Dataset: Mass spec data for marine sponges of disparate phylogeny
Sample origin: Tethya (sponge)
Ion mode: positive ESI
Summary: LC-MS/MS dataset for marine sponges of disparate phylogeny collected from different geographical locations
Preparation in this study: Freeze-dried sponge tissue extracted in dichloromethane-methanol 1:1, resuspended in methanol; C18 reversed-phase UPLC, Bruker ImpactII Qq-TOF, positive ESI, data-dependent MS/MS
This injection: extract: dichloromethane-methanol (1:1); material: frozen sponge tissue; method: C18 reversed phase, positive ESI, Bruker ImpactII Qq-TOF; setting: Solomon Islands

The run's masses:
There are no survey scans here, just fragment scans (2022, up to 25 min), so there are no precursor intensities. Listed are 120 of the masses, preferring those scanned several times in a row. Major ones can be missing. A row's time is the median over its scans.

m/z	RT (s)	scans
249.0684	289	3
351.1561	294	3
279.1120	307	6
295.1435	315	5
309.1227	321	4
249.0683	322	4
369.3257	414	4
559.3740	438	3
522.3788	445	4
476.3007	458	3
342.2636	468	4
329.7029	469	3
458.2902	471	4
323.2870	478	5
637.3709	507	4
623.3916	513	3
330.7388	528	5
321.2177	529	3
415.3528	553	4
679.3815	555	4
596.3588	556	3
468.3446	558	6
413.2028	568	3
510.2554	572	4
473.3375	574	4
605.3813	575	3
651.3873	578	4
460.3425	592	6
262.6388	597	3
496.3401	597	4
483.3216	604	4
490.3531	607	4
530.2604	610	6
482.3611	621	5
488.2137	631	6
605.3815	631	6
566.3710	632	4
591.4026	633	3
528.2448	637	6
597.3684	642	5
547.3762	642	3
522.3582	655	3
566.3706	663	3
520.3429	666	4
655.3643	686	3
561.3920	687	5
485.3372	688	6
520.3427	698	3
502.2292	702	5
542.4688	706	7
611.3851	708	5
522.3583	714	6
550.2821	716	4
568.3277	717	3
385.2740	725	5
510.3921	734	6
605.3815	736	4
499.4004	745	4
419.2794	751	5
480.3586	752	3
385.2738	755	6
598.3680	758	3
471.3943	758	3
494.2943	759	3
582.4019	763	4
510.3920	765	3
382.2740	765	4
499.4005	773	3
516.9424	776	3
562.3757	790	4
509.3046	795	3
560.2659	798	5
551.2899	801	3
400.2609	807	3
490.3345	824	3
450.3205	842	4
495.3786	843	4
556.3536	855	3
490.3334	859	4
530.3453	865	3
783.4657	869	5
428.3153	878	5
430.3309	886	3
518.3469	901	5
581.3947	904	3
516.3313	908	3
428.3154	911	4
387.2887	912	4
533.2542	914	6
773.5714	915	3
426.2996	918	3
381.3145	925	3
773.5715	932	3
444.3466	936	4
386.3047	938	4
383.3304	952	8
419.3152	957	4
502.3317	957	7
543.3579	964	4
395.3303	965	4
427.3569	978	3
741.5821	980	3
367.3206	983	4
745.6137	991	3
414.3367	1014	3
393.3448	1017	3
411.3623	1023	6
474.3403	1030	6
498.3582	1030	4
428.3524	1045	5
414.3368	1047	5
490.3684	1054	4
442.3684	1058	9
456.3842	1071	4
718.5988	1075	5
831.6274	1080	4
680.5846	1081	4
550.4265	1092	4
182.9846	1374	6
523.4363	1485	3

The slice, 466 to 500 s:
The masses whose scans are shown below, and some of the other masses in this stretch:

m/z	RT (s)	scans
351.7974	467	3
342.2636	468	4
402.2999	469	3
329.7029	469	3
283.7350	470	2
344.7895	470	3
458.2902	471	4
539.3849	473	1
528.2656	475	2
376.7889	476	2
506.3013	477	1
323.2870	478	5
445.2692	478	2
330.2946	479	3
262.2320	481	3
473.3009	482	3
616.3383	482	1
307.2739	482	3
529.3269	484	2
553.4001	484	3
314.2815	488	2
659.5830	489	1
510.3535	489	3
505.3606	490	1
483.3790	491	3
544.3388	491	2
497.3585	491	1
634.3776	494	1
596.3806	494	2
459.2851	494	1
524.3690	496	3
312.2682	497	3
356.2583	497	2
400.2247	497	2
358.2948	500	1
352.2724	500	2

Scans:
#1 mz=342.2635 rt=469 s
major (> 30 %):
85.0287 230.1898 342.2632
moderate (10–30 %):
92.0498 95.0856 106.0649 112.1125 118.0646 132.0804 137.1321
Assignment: Ion formula C19H36NO4+; adduct and structure open.
Annotated peaks: 342.2632 precursor | 230.1898 C16H24N+ | 132.0804 C9H10N+ | 118.0646 C8H8N+ | 112.1125 C7H14N+ | 106.0649 C7H8N+ | 95.0856 C7H11+ | 92.0498 C6H6N+ | 85.0287 C4H5O2+

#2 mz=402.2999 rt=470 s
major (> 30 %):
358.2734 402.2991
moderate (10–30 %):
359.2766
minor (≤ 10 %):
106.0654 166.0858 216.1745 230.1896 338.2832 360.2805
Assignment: Ranked ion formulas (unconfirmed): C25H40NO3+, score 0.48. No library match.

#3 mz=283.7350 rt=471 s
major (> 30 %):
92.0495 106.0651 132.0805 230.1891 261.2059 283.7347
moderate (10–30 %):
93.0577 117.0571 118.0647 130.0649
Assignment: Formula: undetermined. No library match.

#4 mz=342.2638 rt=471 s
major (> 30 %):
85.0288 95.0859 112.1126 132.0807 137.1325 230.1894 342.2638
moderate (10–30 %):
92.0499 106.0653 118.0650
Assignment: Ion formula C19H36NO4+; adduct and structure open. Likely class: Fatty Acyls.
Annotated peaks: 342.2638 precursor | 230.1894 C16H24N+ | 132.0807 C9H10N+ | 118.0650 C8H8N+ | 112.1126 C7H14N+ | 106.0653 C7H8N+ | 95.0859 C7H11+ | 92.0499 C6H6N+ | 85.0288 C4H5O2+

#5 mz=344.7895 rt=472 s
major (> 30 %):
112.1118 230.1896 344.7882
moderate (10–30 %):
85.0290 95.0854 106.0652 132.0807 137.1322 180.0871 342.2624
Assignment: Low-mass fragments fit 132.0807 C9H10N+, 112.1118 C7H14N+, 106.0652 C7H8N+, 95.0854 C7H11+, 85.0290 C4H5O2+. Formula: undetermined. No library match.

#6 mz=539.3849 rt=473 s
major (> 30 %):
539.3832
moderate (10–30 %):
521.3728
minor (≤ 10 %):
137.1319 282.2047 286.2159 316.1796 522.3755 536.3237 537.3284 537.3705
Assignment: Tentative composition C33H51N2O4+. This scan alone may not settle the call.
Annotated peaks: 539.3832 precursor | 521.3728 C33H49N2O3+ | 286.2159 C19H28NO+ | 282.2047 C16H28NO3+
Ranked candidates for C33H50N2O4 [M+H]+: CCCCCCOc1ccc(C(CCCCCCCC(=NO)c2ccc(OCCCCCC)cc2)=NO)cc1 (0.18) | COc1cc(C=NNC(=O)CCC(C)C2CCC3C4C(O)CC5CC(O)CCC5(C)C4CCC23C)ccc1C (0.03) | other (0.79)

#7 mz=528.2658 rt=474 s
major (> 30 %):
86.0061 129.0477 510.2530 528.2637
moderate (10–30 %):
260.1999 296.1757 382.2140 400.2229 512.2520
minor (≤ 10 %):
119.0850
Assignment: Losses from the precursor: H2O to 510.2530. Low-mass fragments fit 119.0850 C9H11+. Formula: undetermined. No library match.

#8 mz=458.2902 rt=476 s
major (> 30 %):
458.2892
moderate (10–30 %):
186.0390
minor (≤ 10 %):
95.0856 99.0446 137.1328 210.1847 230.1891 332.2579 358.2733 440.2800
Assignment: Tentative composition C27H40NO5+. This scan alone may not settle the call.
Annotated peaks: 458.2892 precursor | 440.2800 C27H38NO4+ | 358.2733 C23H36NO2+ | 332.2579 C21H34NO2+ | 230.1891 C16H24N+ | 210.1847 C13H24NO+ | 186.0390 C7H8NO5+ | 99.0446 C5H7O2+ | 95.0856 C7H11+

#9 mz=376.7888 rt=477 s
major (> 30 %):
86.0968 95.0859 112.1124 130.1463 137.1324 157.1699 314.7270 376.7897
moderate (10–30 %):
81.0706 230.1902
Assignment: Low-mass fragments fit 157.1699 C9H21N2+, 112.1124 C7H14N+, 95.0859 C7H11+, 86.0968 C5H12N+, 81.0706 C6H9+. Possible markers: 86.0968 (leucine or isoleucine immonium). Formula: undetermined. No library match.

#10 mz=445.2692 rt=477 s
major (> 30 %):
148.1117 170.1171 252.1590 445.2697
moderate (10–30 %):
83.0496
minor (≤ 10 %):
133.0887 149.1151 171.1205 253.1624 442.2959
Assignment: Tentative composition C25H37N2O5+.
Annotated peaks: 445.2697 precursor | 252.1590 C14H22NO3+ | 170.1171 C9H16NO2+ | 148.1117 C10H14N+ | 83.0496 C5H7O+

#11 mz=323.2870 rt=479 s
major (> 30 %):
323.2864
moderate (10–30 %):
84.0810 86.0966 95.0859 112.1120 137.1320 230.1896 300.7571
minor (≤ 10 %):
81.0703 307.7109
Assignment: Low-mass fragments fit 112.1120 C7H14N+, 95.0859 C7H11+, 86.0966 C5H12N+, 84.0810 C5H10N+, 81.0703 C6H9+. Possible markers: 86.0966 (leucine or isoleucine immonium), 84.0810 (lysine or pipecolate immonium). Formula: undetermined. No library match.

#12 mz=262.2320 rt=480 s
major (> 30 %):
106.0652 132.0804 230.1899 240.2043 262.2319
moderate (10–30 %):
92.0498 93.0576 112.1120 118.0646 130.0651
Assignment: Formula: undetermined. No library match.

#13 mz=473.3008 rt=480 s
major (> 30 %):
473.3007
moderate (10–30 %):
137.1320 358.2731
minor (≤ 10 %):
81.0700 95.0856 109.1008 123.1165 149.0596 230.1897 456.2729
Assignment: Tentative composition C27H41N2O5+.
Annotated peaks: 473.3007 precursor | 456.2729 C27H38NO5+ | 358.2731 C23H36NO2+ | 230.1897 C16H24N+ | 149.0596 C9H9O2+ | 109.1008 C8H13+ | 95.0856 C7H11+ | 81.0700 C6H9+

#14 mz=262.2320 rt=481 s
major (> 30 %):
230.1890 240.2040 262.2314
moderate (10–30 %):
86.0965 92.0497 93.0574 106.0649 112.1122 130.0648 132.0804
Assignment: Low-mass fragments fit 86.0965 C5H12N+. Possible markers: 86.0965 (leucine or isoleucine immonium). Formula: undetermined. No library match.

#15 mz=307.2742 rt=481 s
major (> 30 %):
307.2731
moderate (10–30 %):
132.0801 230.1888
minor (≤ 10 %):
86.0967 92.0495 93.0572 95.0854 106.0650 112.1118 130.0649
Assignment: Low-mass fragments fit 112.1118 C7H14N+, 106.0650 C7H8N+, 95.0854 C7H11+, 92.0495 C6H6N+, 86.0967 C5H12N+. Possible markers: 86.0967 (leucine or isoleucine immonium). Ranked ion formulas (unconfirmed): C19H35N2O+, score 0.44. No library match.

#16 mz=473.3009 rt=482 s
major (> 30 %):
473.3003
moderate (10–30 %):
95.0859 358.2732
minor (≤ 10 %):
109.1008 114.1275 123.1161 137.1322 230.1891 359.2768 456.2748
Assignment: Tentative composition C27H41N2O5+.
Annotated peaks: 473.3003 precursor | 456.2748 C27H38NO5+ | 358.2732 C23H36NO2+ | 230.1891 C16H24N+ | 114.1275 C7H16N+ | 109.1008 C8H13+ | 95.0859 C7H11+

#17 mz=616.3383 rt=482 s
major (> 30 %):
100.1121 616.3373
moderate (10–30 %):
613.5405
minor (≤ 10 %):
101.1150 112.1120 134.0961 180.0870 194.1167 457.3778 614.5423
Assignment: Low-mass fragments fit 134.0961 C9H12N+, 112.1120 C7H14N+, 100.1121 C6H14N+. Formula: undetermined. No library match.

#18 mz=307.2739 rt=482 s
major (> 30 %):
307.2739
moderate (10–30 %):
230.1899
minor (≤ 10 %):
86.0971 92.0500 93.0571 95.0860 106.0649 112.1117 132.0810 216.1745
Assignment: Low-mass fragments fit 112.1117 C7H14N+, 106.0649 C7H8N+, 95.0860 C7H11+, 92.0500 C6H6N+, 86.0971 C5H12N+. Possible markers: 86.0971 (leucine or isoleucine immonium). Ranked ion formulas (unconfirmed): C19H35N2O+, score 0.30. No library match.

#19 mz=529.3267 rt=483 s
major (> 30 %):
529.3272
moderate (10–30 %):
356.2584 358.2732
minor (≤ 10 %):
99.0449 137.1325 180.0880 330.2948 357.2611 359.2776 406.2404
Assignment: Tentative composition C30H45N2O6+. Another ion of the same compound would help confirm this.
Annotated peaks: 529.3272 precursor | 358.2732 C23H36NO2+ | 356.2584 C23H34NO2+ | 99.0449 C5H7O2+

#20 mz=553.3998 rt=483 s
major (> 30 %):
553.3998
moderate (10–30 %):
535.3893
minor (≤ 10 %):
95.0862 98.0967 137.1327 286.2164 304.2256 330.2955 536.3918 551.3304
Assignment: Tentative composition C34H53N2O4+.
Annotated peaks: 553.3998 precursor | 535.3893 C34H51N2O3+ | 304.2256 C19H30NO2+ | 286.2164 C19H28NO+ | 98.0967 C6H12N+ | 95.0862 C7H11+

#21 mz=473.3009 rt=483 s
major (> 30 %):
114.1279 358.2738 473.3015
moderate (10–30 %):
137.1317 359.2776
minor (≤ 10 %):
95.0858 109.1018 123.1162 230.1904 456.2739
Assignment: Tentative composition C27H41N2O5+.
Annotated peaks: 473.3015 precursor | 456.2739 C27H38NO5+ | 358.2738 C23H36NO2+ | 230.1904 C16H24N+ | 114.1279 C7H16N+ | 109.1018 C8H13+ | 95.0858 C7H11+

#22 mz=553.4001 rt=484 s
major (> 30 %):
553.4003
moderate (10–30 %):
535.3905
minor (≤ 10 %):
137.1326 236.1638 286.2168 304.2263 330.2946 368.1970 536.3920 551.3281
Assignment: Tentative composition C34H53N2O4+.
Annotated peaks: 553.4003 precursor | 535.3905 C34H51N2O3+ | 304.2263 C19H30NO2+ | 286.2168 C19H28NO+ | 236.1638 C14H22NO2+

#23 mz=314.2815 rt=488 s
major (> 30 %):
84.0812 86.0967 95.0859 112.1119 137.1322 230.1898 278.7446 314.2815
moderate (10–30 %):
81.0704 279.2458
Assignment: Losses from the precursor: H2O + NH3 to 279.2458. Low-mass fragments fit 112.1119 C7H14N+, 95.0859 C7H11+, 86.0967 C5H12N+, 84.0812 C5H10N+, 81.0704 C6H9+. Possible markers: 86.0967 (leucine or isoleucine immonium), 84.0812 (lysine or pipecolate immonium). Formula: undetermined. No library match.

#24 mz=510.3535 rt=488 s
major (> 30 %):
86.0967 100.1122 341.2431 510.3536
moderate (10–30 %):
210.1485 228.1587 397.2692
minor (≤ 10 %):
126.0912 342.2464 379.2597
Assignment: Low-mass fragments fit 100.1122 C6H14N+, 86.0967 C5H12N+. Possible markers: 86.0967 (leucine or isoleucine immonium). Ranked ion formulas (unconfirmed): C27H48N3O6+, score 0.13. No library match.

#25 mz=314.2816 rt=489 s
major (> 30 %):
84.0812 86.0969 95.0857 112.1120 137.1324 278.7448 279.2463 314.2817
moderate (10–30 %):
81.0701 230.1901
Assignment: Losses from the precursor: H2O + NH3 to 279.2463. Low-mass fragments fit 112.1120 C7H14N+, 95.0857 C7H11+, 86.0969 C5H12N+, 84.0812 C5H10N+, 81.0701 C6H9+. Possible markers: 86.0969 (leucine or isoleucine immonium), 84.0812 (lysine or pipecolate immonium). Formula: undetermined. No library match.

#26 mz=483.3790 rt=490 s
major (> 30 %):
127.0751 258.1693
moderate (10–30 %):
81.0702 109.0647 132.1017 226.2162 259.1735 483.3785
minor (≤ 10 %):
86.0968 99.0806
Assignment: Tentative composition C27H51N2O5+.
Annotated peaks: 483.3785 precursor | 258.1693 C13H24NO4+ | 226.2162 C14H28NO+ | 132.1017 C6H14NO2+ | 127.0751 C7H11O2+ | 109.0647 C7H9O+ | 86.0968 C5H12N+ | 81.0702 C6H9+

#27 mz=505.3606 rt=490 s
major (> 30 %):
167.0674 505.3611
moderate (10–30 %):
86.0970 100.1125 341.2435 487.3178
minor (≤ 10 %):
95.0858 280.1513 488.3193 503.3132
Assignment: Low-mass fragments fit 100.1125 C6H14N+, 95.0858 C7H11+, 86.0970 C5H12N+. Possible markers: 86.0970 (leucine or isoleucine immonium). Formula: undetermined. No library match.

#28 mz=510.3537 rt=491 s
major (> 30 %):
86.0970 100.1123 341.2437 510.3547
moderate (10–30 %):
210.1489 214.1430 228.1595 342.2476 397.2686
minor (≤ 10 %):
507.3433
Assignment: Low-mass fragments fit 100.1123 C6H14N+, 86.0970 C5H12N+. Possible markers: 86.0970 (leucine or isoleucine immonium). Ranked ion formulas (unconfirmed): C27H48N3O6+, score 0.11. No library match.

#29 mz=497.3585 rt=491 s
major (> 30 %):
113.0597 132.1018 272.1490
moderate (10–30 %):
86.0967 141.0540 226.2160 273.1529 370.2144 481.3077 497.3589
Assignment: Low-mass fragments fit 86.0967 C5H12N+. Possible markers: 86.0967 (leucine or isoleucine immonium). Ranked ion formulas (unconfirmed): C27H49N2O6+, score 0.29. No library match.

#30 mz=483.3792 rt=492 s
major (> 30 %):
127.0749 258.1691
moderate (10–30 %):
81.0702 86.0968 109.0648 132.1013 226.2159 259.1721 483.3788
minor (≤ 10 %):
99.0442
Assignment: Tentative composition C27H51N2O5+.
Annotated peaks: 483.3788 precursor | 258.1691 C13H24NO4+ | 226.2159 C14H28NO+ | 132.1013 C6H14NO2+ | 127.0749 C7H11O2+ | 109.0648 C7H9O+ | 99.0442 C5H7O2+ | 86.0968 C5H12N+ | 81.0702 C6H9+

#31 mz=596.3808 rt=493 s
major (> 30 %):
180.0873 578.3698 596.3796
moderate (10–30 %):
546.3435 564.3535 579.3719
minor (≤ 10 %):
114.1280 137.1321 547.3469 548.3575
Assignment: Losses from the precursor: H2O to 578.3698, CH4O to 564.3535. Ranked ion formulas (unconfirmed): C32H54NO9+, score 0.63. Top candidate: [M+H]+ of C32H53NO9. If C32H54NO9+: fragments: 578.3698 C32H52NO8+, 564.3535 C31H50NO8+, 548.3575 C31H50NO7+, 546.3435 C31H48NO7+, 180.0873 C6H14NO5+, 114.1280 C7H16N+. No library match.

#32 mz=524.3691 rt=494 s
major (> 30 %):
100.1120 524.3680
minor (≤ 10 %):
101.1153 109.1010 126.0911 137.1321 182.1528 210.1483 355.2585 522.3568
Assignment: Low-mass fragments fit 100.1120 C6H14N+. Ranked ion formulas (unconfirmed): C26H55NO7P+, score 0.23. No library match.

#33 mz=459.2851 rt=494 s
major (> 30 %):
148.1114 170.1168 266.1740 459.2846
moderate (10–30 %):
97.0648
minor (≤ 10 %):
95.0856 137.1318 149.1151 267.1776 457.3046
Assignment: Low-mass fragments fit 95.0856 C7H11+. Ranked ion formulas (unconfirmed): C26H39N2O5+, score 0.30. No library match.

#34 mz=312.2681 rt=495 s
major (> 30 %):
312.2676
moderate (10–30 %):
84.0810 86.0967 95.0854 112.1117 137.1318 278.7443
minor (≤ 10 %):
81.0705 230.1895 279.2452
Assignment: Tentative composition C22H34N+.
Annotated peaks: 312.2676 precursor | 230.1895 C16H24N+ | 112.1117 C7H14N+ | 95.0854 C7H11+ | 86.0967 C5H12N+ | 84.0810 C5H10N+ | 81.0705 C6H9+

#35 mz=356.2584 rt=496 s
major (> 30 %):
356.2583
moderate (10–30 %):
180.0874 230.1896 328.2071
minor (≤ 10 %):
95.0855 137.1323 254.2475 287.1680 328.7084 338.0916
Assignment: Low-mass fragments fit 95.0855 C7H11+. Formula: undetermined. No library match.

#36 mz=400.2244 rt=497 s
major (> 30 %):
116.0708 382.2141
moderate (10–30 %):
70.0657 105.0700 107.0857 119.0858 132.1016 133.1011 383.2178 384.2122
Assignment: Tentative composition C21H35ClNO4+.
Annotated peaks: 382.2141 C21H33ClNO3+ | 132.1016 C6H14NO2+ | 119.0858 C9H11+ | 116.0708 C5H10NO2+ | 107.0857 C8H11+ | 105.0700 C8H9+ | 70.0657 C4H8N+

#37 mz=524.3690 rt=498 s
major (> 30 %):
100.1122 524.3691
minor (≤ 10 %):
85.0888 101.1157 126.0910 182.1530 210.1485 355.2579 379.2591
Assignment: Low-mass fragments fit 100.1122 C6H14N+. Ranked ion formulas (unconfirmed): C26H55NO7P+, score 0.28. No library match.

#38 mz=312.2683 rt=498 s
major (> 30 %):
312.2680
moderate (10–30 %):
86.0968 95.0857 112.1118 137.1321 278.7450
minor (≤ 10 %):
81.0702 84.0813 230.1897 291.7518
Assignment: Tentative composition C22H34N+.
Annotated peaks: 312.2680 precursor | 230.1897 C16H24N+ | 112.1118 C7H14N+ | 95.0857 C7H11+ | 86.0968 C5H12N+ | 84.0813 C5H10N+ | 81.0702 C6H9+

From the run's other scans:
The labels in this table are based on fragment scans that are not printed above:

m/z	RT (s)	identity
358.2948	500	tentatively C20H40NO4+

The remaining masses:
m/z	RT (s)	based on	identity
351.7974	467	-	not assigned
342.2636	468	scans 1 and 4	C19H36NO4+
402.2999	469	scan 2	not assigned
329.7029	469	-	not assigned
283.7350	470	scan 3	not assigned
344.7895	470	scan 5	not assigned
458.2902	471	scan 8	tentatively C27H40NO5+
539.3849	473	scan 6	tentatively C33H51N2O4+
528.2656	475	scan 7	not assigned
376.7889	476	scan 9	not assigned
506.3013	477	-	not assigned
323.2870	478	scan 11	not assigned
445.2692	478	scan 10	tentatively C25H37N2O5+
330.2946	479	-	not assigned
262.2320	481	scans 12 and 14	not assigned
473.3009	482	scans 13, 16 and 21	tentatively C27H41N2O5+
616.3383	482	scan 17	not assigned
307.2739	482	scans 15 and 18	not assigned
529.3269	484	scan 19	tentatively C30H45N2O6+
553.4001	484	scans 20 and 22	tentatively C34H53N2O4+
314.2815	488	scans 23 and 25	not assigned
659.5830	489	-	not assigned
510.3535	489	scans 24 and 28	not assigned
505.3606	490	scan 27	not assigned
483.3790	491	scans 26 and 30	tentatively C27H51N2O5+
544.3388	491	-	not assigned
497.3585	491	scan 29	not assigned
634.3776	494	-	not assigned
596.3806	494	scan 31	not assigned
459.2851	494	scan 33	not assigned
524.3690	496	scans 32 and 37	not assigned
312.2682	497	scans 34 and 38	tentatively C22H34N+
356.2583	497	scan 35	not assigned
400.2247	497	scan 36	tentatively C21H35ClNO4+
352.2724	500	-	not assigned